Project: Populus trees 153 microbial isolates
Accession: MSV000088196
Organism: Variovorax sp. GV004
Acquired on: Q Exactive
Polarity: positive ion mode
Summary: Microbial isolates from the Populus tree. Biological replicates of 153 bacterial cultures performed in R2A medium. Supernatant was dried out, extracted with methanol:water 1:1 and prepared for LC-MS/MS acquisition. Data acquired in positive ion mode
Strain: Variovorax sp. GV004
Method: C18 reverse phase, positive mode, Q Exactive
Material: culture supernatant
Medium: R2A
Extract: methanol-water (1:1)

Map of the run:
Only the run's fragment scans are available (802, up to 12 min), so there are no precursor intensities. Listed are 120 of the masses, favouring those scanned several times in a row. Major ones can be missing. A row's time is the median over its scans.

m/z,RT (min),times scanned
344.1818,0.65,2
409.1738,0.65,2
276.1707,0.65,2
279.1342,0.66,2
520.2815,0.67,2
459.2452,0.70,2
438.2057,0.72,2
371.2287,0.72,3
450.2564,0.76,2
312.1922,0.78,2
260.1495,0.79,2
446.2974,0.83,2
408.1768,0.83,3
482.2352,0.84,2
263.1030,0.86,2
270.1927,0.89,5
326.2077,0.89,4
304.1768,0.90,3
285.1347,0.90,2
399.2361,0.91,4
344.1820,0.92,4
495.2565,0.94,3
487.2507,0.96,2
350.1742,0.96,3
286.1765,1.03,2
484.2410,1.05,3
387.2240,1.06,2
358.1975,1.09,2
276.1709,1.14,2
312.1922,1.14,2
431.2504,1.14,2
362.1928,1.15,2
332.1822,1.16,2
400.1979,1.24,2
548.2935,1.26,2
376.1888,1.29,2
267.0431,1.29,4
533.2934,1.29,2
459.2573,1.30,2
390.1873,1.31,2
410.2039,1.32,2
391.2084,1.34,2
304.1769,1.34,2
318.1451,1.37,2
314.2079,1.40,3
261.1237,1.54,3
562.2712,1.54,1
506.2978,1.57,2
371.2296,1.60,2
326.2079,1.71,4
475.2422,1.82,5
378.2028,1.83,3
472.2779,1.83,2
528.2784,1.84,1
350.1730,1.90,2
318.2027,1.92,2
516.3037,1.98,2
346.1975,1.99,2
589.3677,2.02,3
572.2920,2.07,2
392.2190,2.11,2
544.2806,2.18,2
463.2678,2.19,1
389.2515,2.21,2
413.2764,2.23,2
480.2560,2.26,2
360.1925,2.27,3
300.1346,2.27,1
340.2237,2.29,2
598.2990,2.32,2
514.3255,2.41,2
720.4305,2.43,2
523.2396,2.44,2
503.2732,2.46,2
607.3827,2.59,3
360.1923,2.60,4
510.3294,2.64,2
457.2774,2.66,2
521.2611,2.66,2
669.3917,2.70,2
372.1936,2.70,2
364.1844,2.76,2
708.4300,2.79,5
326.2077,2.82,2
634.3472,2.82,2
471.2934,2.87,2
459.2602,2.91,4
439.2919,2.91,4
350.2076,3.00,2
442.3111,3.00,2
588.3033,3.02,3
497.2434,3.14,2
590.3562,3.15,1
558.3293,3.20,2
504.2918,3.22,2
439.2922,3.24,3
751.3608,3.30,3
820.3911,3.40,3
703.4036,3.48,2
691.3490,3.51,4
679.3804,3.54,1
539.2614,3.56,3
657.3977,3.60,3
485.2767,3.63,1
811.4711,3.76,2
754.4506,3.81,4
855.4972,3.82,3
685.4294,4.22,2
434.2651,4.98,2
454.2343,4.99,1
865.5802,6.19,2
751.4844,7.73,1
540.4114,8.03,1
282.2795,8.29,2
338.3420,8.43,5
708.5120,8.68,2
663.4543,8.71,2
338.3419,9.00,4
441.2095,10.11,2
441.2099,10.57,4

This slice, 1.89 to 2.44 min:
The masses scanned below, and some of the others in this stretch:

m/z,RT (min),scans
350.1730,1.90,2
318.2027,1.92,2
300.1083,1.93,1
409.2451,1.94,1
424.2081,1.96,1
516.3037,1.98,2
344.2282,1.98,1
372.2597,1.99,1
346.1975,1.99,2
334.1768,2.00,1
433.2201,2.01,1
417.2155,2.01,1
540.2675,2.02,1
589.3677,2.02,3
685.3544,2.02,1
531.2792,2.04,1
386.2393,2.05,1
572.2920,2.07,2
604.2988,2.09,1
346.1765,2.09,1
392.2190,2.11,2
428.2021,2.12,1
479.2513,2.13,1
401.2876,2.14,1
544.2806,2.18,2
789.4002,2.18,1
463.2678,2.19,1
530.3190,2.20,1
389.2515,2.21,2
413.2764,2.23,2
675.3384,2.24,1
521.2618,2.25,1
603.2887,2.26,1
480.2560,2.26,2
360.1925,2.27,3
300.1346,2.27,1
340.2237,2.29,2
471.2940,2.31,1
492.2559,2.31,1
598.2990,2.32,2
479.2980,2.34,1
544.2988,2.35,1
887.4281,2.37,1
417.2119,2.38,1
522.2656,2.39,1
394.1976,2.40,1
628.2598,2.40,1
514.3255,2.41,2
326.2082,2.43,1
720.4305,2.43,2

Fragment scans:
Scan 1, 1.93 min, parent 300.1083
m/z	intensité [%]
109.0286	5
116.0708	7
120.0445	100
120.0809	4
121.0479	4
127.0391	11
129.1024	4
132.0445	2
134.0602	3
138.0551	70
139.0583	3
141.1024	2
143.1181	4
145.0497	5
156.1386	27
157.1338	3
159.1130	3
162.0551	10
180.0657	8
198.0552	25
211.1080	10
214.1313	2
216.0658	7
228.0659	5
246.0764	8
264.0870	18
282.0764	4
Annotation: Likely formula C13H17NO7 ([M+H]+, ion C13H18NO7+).
Assigned peaks:
- 109.0286: C6H5O2+
- 116.0708: C5H10NO2+
- 120.0445: C7H6NO+
- 127.0391: C6H7O3+
- 138.0551: C7H8NO2+
- 145.0497: C6H9O4+
- 162.0551: C9H8NO2+
- 180.0657: C9H10NO3+
- 198.0552: C12H8NO2+
- 216.0658: C12H10NO3+
- 228.0659: C13H10NO3+
- 246.0764: C13H12NO4+ loss of 3 H2O
- 264.0870: C13H14NO5+ loss of 2 H2O
Chance of each structure for C13H17NO7 [M+H]+:
- 11% O=C(O)c1ccccc1NC1OC(CO)C(O)C(O)C1O
- 6% anthraniloyl-O-glucose, Nc1ccccc1C(=O)OC1OC(CO)C(O)C(O)C1O
- 83% not listed

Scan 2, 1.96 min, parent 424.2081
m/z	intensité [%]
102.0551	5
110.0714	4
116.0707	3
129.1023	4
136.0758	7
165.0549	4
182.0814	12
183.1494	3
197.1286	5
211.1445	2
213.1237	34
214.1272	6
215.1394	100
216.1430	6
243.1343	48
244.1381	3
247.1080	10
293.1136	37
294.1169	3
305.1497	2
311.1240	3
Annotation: [M+H]+ of C20H29N3O7; a weak lead is Ile-Tyr-Glu, CCC(C)C(N)C(=O)NC(Cc1ccc(O)cc1)C(=O)NC(CCC(=O)O)C(=O)O or something close to it.
Assigned peaks:
- 102.0551: C4H8NO2+
- 136.0758: C8H10NO+
- 182.0814: C9H12NO3+
- 197.1286: C10H17N2O2+
- 213.1237: C10H17N2O3+
- 215.1394: C10H19N2O3+
- 243.1343: C11H19N2O4+
- 247.1080: C13H15N2O3+
- 293.1136: C14H17N2O5+

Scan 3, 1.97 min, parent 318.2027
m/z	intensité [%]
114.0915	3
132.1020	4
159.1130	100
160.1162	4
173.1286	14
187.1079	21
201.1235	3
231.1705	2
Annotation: Likely formula C14H27N3O5 ([M+H]+, ion C14H28N3O5+). Likely class: Carboxylic acids and derivatives.
Assigned peaks:
- 159.1130: C7H15N2O2+
- 173.1286: C8H17N2O2+
- 187.1079: C8H15N2O3+
Chance of each structure for C14H27N3O5 [M+H]+:
- 25% Ser-Val-Leu, CC(C)CC(NC(=O)C(NC(=O)C(N)CO)C(C)C)C(=O)O
- 12% Ser-Val-Ile, CCC(C)C(NC(=O)C(NC(=O)C(N)CO)C(C)C)C(=O)O
- 63% not listed

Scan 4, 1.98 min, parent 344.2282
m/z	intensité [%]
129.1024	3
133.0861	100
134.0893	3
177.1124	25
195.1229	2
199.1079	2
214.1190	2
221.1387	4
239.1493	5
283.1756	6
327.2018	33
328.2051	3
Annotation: [M+NH4]+ of C14H30O8, probably heptaethylene glycol, OCCOCCOCCOCCOCCOCCOCCO. Likely class: Organooxygen compounds.
Assigned peaks:
- 133.0861: C6H13O3+ from *CCOCCOCCO
- 177.1124: C8H17O4+ from *CCOCCOCCOCCO
- 239.1493: C10H23O6+ from *OCCOCCOCCOCCOCCO
- 283.1756: C12H27O7+ from *OCCOCCOCCOCCOCCOCCO
- 327.2018: C14H31O8+ loss of NH3
Chance of each structure for C14H30O8 [M+NH4]+:
- 80% heptaethylene glycol, OCCOCCOCCOCCOCCOCCOCCO
- 20% not listed

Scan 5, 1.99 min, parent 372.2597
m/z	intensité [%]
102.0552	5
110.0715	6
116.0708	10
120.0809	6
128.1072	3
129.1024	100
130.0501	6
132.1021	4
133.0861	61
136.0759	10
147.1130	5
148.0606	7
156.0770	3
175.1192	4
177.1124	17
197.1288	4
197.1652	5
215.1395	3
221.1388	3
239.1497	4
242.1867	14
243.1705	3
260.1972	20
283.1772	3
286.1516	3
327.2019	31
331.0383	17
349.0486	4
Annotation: Mass differences fit C2H7N to 327.2019. Low-mass fragments fit 148.0606 C5H10NO4+, 136.0759 C8H10NO+, 133.0861 C6H13O3+, 130.0501 C5H8NO3+, 116.0708 C5H10NO2+, 110.0715 C5H8N3+, 102.0552 C4H8NO2+. Commonly read as 133.0861 (polyethylene glycol unit), though other structures fit.

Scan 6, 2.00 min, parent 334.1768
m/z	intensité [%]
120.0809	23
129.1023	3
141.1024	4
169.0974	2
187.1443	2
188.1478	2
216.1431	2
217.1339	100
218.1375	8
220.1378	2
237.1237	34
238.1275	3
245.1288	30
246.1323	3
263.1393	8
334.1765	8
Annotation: [M+H]+ of C17H23N3O4; a weak lead is Pro-Phe-Ala, CC(NC(=O)C(Cc1ccccc1)NC(=O)C1CCCN1)C(=O)O or something close to it. Likely class: Polypeptides.
Assigned peaks:
- 217.1339: C13H17N2O+
- 237.1237: C12H17N2O3+ loss of C5H7NO
- 245.1288: C14H17N2O2+ loss of C3H7NO2
- 263.1393: C14H19N2O3+ loss of C3H5NO
- 334.1765: C17H24N3O4+ (precursor)
Chance of each structure for C17H23N3O4 [M+H]+:
- 39% Pro-Phe-Ala, CC(NC(=O)C(Cc1ccccc1)NC(=O)C1CCCN1)C(=O)O
- 61% not listed

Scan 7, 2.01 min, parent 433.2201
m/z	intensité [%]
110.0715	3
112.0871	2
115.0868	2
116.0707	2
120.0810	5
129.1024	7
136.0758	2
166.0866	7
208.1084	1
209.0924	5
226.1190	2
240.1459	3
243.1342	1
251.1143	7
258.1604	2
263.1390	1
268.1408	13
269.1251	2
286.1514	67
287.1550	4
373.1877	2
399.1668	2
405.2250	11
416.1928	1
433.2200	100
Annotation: Likely formula C20H28N6O5 ([M+H]+, ion C20H29N6O5+). Likely class: Polypeptides.
Assigned peaks:
- 110.0715: C5H8N3+
- 166.0866: C9H12NO2+
- 209.0924: C10H13N2O3+
- 240.1459: C10H18N5O2+
- 251.1143: C11H15N4O3+
- 268.1408: C11H18N5O3+
- 286.1514: C11H20N5O4+
- 405.2250: C19H29N6O4+ loss of CO
- 433.2200: C20H29N6O5+ (precursor)

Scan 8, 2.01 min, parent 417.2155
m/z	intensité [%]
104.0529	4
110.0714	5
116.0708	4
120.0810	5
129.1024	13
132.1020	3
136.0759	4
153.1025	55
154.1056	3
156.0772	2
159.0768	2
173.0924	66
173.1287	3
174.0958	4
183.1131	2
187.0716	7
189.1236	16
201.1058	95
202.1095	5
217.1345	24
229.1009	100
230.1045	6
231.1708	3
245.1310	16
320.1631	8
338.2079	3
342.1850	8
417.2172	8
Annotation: Likely formula C18H32N4O5S ([M+H]+, ion C18H33N4O5S+). A better scan would help confirm this.
Assigned peaks:
- 110.0714: C5H8N3+
- 136.0759: C8H10NO+
- 153.1025: C8H13N2O+
- 173.0924: C7H13N2O3+
- 187.0716: C7H11N2O4+
- 189.1236: C8H17N2O3+
- 201.1058: C9H17N2OS+
- 217.1345: C13H17N2O+
- 320.1631: C13H26N3O4S+ loss of C5H7NO
- 342.1850: C16H28N3O3S+ loss of C2H5NO2
- 417.2172: C18H33N4O5S+ (precursor)

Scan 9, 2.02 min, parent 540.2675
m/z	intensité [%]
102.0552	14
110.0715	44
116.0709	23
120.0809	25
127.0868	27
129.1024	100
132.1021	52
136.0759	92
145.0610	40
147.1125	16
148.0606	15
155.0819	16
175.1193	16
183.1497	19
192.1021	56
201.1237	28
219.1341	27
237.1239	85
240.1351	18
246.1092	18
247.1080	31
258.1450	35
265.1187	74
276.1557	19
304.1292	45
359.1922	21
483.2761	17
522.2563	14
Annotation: Likely formula C24H37N5O9 ([M+H]+, ion C24H38N5O9+).
Assigned peaks:
- 102.0552: C4H8NO2+
- 110.0715: C5H8N3+
- 116.0709: C5H10NO2+
- 127.0868: C6H11N2O+
- 132.1021: C6H14NO2+
- 136.0759: C8H10NO+
- 145.0610: C5H9N2O3+
- 147.1125: C6H15N2O2+
- 148.0606: C5H10NO4+
- 155.0819: C7H11N2O2+
- 175.1193: C6H15N4O2+
- 183.1497: C10H19N2O+
- 192.1021: C11H14NO2+
- 201.1237: C9H17N2O3+
- 219.1341: C9H19N2O4+
- 237.1239: C12H17N2O3+
- 240.1351: C11H18N3O3+
- 246.1092: C9H16N3O5+
- 247.1080: C13H15N2O3+
- 258.1450: C11H20N3O4+
- 265.1187: C13H17N2O4+
- 276.1557: C11H22N3O5+
- 304.1292: C15H18N3O4+
- 359.1922: C15H27N4O6+
- 522.2563: C24H36N5O8+ loss of H2O

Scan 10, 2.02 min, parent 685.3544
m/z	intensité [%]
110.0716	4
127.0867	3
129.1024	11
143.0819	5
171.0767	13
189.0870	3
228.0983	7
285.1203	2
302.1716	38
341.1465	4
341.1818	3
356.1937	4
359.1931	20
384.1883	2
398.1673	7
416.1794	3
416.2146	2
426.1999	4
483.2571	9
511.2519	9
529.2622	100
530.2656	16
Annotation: Low-mass fragments fit 171.0767 C7H11N2O3+.

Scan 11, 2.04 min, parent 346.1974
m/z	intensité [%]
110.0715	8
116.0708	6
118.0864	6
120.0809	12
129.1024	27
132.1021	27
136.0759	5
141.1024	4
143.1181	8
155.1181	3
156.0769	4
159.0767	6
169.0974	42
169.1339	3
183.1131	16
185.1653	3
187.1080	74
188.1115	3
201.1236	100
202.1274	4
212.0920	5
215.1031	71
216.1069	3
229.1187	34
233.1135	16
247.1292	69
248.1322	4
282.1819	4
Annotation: [M+H]+ of C15H27N3O6; a weak lead is Ile-Asp-Val, CCC(C)C(N)C(=O)NC(CC(=O)O)C(=O)NC(C(=O)O)C(C)C or something close to it.
Assigned peaks:
- 110.0715: C5H8N3+
- 116.0708: C5H10NO2+
- 118.0864: C5H12NO2+
- 132.1021: C6H14NO2+
- 136.0759: C8H10NO+
- 143.1181: C7H15N2O+
- 159.0767: C6H11N2O3+
- 169.0974: C8H13N2O2+
- 183.1131: C9H15N2O2+
- 187.1080: C8H15N2O3+
- 201.1236: C9H17N2O3+
- 212.0920: C10H14NO4+
- 215.1031: C9H15N2O4+
- 229.1187: C10H17N2O4+
- 233.1135: C9H17N2O5+
- 247.1292: C10H19N2O5+ loss of C5H9NO

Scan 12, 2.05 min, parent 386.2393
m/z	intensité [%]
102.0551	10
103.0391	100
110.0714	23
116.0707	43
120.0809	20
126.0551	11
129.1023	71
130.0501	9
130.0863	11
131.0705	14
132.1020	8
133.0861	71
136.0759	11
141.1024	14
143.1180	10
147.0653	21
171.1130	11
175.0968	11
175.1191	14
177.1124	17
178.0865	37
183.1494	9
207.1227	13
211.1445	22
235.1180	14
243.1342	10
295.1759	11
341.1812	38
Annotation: Ion formula probably C16H36NO9+. A better scan would help confirm this.
Assigned peaks:
- 103.0391: C4H7O3+
- 131.0705: C6H11O3+
- 133.0861: C6H13O3+
- 147.0653: C6H11O4+
- 175.0968: C8H15O4+
- 177.1124: C8H17O4+
- 178.0865: C10H12NO2+
- 207.1227: C9H19O5+
- 295.1759: C13H27O7+ loss of C3H9NO2
- 341.1812: C14H29O9+ loss of C2H7N

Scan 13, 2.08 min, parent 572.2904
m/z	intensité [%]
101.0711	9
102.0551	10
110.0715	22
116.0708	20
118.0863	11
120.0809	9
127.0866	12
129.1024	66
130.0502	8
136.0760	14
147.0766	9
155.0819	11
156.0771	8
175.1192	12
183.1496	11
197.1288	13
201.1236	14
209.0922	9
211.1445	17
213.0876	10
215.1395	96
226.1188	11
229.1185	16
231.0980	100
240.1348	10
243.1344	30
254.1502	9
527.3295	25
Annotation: Likely formula C25H41N5O10 ([M+H]+, ion C25H42N5O10+). A better scan would help confirm this.
Assigned peaks:
- 101.0711: C4H9N2O+
- 102.0551: C4H8NO2+
- 110.0715: C5H8N3+
- 116.0708: C5H10NO2+
- 118.0863: C5H12NO2+
- 127.0866: C6H11N2O+
- 130.0502: C5H8NO3+
- 136.0760: C8H10NO+
- 147.0766: C5H11N2O3+
- 155.0819: C7H11N2O2+
- 156.0771: C6H10N3O2+
- 175.1192: C6H15N4O2+
- 183.1496: C10H19N2O+
- 197.1288: C10H17N2O2+
- 201.1236: C9H17N2O3+
- 209.0922: C10H13N2O3+
- 211.1445: C11H19N2O2+
- 213.0876: C9H13N2O4+
- 215.1395: C10H19N2O3+
- 226.1188: C10H16N3O3+
- 229.1185: C10H17N2O4+
- 231.0980: C9H15N2O5+
- 240.1348: C11H18N3O3+
- 243.1344: C11H19N2O4+
- 254.1502: C12H20N3O3+

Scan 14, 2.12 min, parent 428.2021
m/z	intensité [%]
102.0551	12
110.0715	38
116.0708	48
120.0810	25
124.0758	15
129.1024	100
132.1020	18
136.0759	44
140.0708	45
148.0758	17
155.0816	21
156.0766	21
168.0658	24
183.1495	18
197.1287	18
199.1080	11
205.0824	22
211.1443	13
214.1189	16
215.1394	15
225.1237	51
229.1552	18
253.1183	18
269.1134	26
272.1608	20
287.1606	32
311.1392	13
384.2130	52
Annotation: Mass differences fit CO2 to 384.2130, C8H13NO5 to 225.1237. Low-mass fragments fit 168.0658 C8H10NO3+, 156.0766 C6H10N3O2+, 155.0816 C7H11N2O2+, 140.0708 C7H10NO2+, 136.0759 C8H10NO+, 132.1020 C6H14NO2+, 124.0758 C7H10NO+, 116.0708 C5H10NO2+, 110.0715 C5H8N3+, 102.0551 C4H8NO2+. Commonly read as 136.0759 (tyrosine immonium), 110.0715 (histidine immonium), though other structures fit. Ranked ion formulas (unconfirmed): C19H30N3O8+ 0.15.

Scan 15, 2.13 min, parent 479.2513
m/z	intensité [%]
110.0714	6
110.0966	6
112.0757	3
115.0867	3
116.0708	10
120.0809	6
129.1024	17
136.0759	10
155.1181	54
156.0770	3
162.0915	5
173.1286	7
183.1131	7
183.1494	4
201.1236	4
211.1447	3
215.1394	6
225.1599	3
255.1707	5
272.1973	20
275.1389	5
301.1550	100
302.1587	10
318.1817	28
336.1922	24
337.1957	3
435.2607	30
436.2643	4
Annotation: Mass differences fit CO2 to 435.2607. Low-mass fragments fit 173.1286 C8H17N2O2+, 155.1181 C8H15N2O+, 136.0759 C8H10NO+, 116.0708 C5H10NO2+, 110.0966 C7H12N+, 110.0714 C5H8N3+.

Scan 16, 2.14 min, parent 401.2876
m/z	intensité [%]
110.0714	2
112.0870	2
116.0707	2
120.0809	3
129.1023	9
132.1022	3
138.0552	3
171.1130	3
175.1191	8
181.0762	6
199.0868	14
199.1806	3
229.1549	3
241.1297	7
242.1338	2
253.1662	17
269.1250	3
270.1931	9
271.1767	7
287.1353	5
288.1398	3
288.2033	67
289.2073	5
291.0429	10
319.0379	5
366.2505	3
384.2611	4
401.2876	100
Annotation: [M+H]+ of C18H36N6O4; probably leucylisoleucylarginine, CCC(C)C(NC(=O)C(N)CC(C)C)C(=O)NC(CCCN=C(N)N)C(=O)O or a near isomer.
Assigned peaks:
- 132.1022: C6H14NO2+
- 138.0552: C7H8NO2+
- 171.1130: C8H15N2O2+
- 175.1191: C6H15N4O2+
- 181.0762: C12H9N2+
- 199.0868: C12H11N2O+
- 229.1549: C11H21N2O3+
- 241.1297: C10H17N4O3+
- 253.1662: C12H21N4O2+
- 270.1931: C12H24N5O2+
- 271.1767: C12H23N4O3+
- 288.2033: C12H26N5O3+
- 366.2505: C18H32N5O3+ loss of H2O + NH3
- 384.2611: C18H34N5O4+ loss of NH3
- 401.2876: C18H37N6O4+ (precursor)

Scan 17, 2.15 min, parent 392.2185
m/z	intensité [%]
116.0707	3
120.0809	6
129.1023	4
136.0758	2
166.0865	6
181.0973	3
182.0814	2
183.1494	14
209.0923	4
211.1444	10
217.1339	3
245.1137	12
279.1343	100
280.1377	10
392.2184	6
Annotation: [M+H]+ of C20H29N3O5; a weak lead is Ile-Pro-Tyr, CCC(C)C(N)C(=O)N1CCCC1C(=O)NC(Cc1ccc(O)cc1)C(=O)O or something close to it. Likely class: Carboxylic acids and derivatives.
Assigned peaks:
- 166.0865: C9H12NO2+
- 183.1494: C10H19N2O+
- 211.1444: C11H19N2O2+
- 245.1137: C10H17N2O5+
- 279.1343: C14H19N2O4+
- 392.2184: C20H30N3O5+ (precursor)
Chance of each structure for C20H29N3O5 [M+H]+:
- 16% Ile-Pro-Tyr, CCC(C)C(N)C(=O)N1CCCC1C(=O)NC(Cc1ccc(O)cc1)C(=O)O
- 11% Leu-Pro-Tyr, CC(C)CC(N)C(=O)N1CCCC1C(=O)NC(Cc1ccc(O)cc1)C(=O)O
- 73% not listed

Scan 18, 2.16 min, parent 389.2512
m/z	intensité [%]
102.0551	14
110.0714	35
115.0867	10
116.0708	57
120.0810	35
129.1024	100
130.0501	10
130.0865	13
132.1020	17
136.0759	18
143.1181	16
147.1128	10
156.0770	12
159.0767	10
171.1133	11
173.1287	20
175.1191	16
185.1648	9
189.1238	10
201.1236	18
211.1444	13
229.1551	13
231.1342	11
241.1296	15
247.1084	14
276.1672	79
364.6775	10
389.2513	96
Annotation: Likely formula C16H32N6O5 ([M+H]+, ion C16H33N6O5+). A better scan would help confirm this.
Assigned peaks:
- 102.0551: C4H8NO2+
- 110.0714: C5H8N3+
- 115.0867: C5H11N2O+
- 116.0708: C5H10NO2+
- 130.0501: C5H8NO3+
- 130.0865: C6H12NO2+
- 132.1020: C6H14NO2+
- 136.0759: C8H10NO+
- 143.1181: C7H15N2O+
- 147.1128: C6H15N2O2+
- 156.0770: C6H10N3O2+
- 159.0767: C6H11N2O3+
- 171.1133: C8H15N2O2+
- 173.1287: C8H17N2O2+
- 175.1191: C6H15N4O2+
- 185.1648: C10H21N2O+
- 189.1238: C8H17N2O3+
- 201.1236: C9H17N2O3+
- 211.1444: C11H19N2O2+
- 229.1551: C11H21N2O3+
- 231.1342: C10H19N2O4+
- 241.1296: C10H17N4O3+
- 276.1672: C10H22N5O4+
- 389.2513: C16H33N6O5+ (precursor)

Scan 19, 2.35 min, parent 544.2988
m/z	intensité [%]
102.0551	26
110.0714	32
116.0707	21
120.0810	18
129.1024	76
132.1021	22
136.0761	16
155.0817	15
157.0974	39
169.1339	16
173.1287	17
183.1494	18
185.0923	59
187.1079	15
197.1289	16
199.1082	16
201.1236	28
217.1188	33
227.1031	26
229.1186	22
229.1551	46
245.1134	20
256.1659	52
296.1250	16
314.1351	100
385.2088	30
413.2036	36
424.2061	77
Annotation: Likely formula C24H41N5O9 ([M+H]+, ion C24H42N5O9+).
Assigned peaks:
- 102.0551: C4H8NO2+
- 110.0714: C5H8N3+
- 116.0707: C5H10NO2+
- 132.1021: C6H14NO2+
- 136.0761: C8H10NO+
- 155.0817: C7H11N2O2+
- 157.0974: C7H13N2O2+
- 169.1339: C9H17N2O+
- 173.1287: C8H17N2O2+
- 183.1494: C10H19N2O+
- 185.0923: C8H13N2O3+
- 187.1079: C8H15N2O3+
- 197.1289: C10H17N2O2+
- 199.1082: C9H15N2O3+
- 201.1236: C9H17N2O3+
- 217.1188: C9H17N2O4+
- 227.1031: C10H15N2O4+
- 229.1186: C10H17N2O4+
- 229.1551: C11H21N2O3+
- 245.1134: C10H17N2O5+
- 256.1659: C12H22N3O3+
- 296.1250: C13H18N3O5+
- 314.1351: C13H20N3O6+
- 385.2088: C17H29N4O6+
- 413.2036: C18H29N4O7+
Chance of each structure for C24H41N5O9 [M+H]+:
- 10% CC(C)CC(NC(=O)C(NC(=O)C(CCC(=O)O)NC(=O)C1CCCN1C(=O)C(N)CO)C(C)C)C(=O)O (in silico)
- 5% CCC(C)C(NC(=O)C(NC(=O)C(CCC(=O)O)NC(=O)C1CCCN1C(=O)C(N)CO)C(C)C)C(=O)O (in silico)
- 85% not listed

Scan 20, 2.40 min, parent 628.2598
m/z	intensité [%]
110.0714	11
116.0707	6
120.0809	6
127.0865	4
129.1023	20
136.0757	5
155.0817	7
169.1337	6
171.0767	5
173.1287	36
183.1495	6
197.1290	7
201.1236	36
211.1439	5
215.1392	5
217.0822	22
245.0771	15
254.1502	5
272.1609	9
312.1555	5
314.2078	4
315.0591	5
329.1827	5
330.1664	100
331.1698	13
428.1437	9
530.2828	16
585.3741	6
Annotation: Likely formula C23H42N5O13P ([M+H]+, ion C23H43N5O13P+).
Assigned peaks:
- 110.0714: C5H8N3+
- 116.0707: C5H10NO2+
- 127.0865: C6H11N2O+
- 155.0817: C7H11N2O2+
- 169.1337: C9H17N2O+
- 171.0767: C7H11N2O3+
- 173.1287: C8H17N2O2+
- 183.1495: C10H19N2O+
- 197.1290: C10H17N2O2+
- 201.1236: C9H17N2O3+
- 211.1439: C11H19N2O2+
- 215.1392: C10H19N2O3+
- 217.0822: C8H13N2O5+
- 245.0771: C9H13N2O6+
- 254.1502: C12H20N3O3+
- 272.1609: C12H22N3O4+
- 312.1555: C14H22N3O5+
- 314.2078: C15H28N3O4+
- 315.0591: C8H16N2O9P+
- 330.1664: C14H24N3O6+
- 428.1437: C14H27N3O10P+
- 530.2828: C23H40N5O9+ loss of H3PO4

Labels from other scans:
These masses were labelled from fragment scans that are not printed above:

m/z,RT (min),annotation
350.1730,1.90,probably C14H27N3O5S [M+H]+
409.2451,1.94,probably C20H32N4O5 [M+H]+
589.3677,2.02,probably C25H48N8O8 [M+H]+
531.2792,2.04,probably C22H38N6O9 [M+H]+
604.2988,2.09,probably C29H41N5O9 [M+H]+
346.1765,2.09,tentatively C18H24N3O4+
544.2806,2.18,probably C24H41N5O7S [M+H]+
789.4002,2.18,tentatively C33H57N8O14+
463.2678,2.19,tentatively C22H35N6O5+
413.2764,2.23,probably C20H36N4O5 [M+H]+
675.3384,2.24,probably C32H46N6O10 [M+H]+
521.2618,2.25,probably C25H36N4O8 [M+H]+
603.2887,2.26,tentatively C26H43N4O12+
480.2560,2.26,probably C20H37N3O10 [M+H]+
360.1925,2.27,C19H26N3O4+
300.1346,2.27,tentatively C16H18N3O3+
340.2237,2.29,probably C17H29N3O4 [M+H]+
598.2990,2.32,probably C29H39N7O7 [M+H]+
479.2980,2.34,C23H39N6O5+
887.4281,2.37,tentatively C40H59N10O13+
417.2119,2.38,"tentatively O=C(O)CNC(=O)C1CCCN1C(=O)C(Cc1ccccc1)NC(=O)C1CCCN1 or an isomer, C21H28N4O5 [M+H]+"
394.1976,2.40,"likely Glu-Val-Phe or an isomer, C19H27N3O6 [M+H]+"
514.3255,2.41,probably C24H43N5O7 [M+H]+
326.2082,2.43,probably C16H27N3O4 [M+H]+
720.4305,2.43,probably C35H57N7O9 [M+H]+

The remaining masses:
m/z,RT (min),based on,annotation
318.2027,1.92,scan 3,probably C14H27N3O5 [M+H]+
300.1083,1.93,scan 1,probably C13H17NO7 [M+H]+
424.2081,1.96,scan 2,"tentatively Ile-Tyr-Glu or an isomer, C20H29N3O7 [M+H]+"
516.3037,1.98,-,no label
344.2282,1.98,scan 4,"likely heptaethylene glycol, C14H30O8 [M+NH4]+, usually a lab contaminant"
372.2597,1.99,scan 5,no label
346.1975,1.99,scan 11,"tentatively Ile-Asp-Val or an isomer, C15H27N3O6 [M+H]+"
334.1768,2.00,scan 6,"tentatively Pro-Phe-Ala or an isomer, C17H23N3O4 [M+H]+"
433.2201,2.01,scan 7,probably C20H28N6O5 [M+H]+
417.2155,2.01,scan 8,probably C18H32N4O5S [M+H]+
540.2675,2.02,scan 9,probably C24H37N5O9 [M+H]+
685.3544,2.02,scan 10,no label
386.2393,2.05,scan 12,tentatively C16H36NO9+
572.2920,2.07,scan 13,probably C25H41N5O10 [M+H]+
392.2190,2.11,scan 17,"tentatively Ile-Pro-Tyr or an isomer, C20H29N3O5 [M+H]+"
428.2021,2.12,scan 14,no label
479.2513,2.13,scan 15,no label
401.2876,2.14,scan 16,"likely leucylisoleucylarginine or an isomer, C18H36N6O4 [M+H]+"
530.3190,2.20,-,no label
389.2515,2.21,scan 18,probably C16H32N6O5 [M+H]+
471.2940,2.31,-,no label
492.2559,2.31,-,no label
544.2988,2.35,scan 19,probably C24H41N5O9 [M+H]+
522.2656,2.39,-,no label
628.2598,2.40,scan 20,probably C23H42N5O13P [M+H]+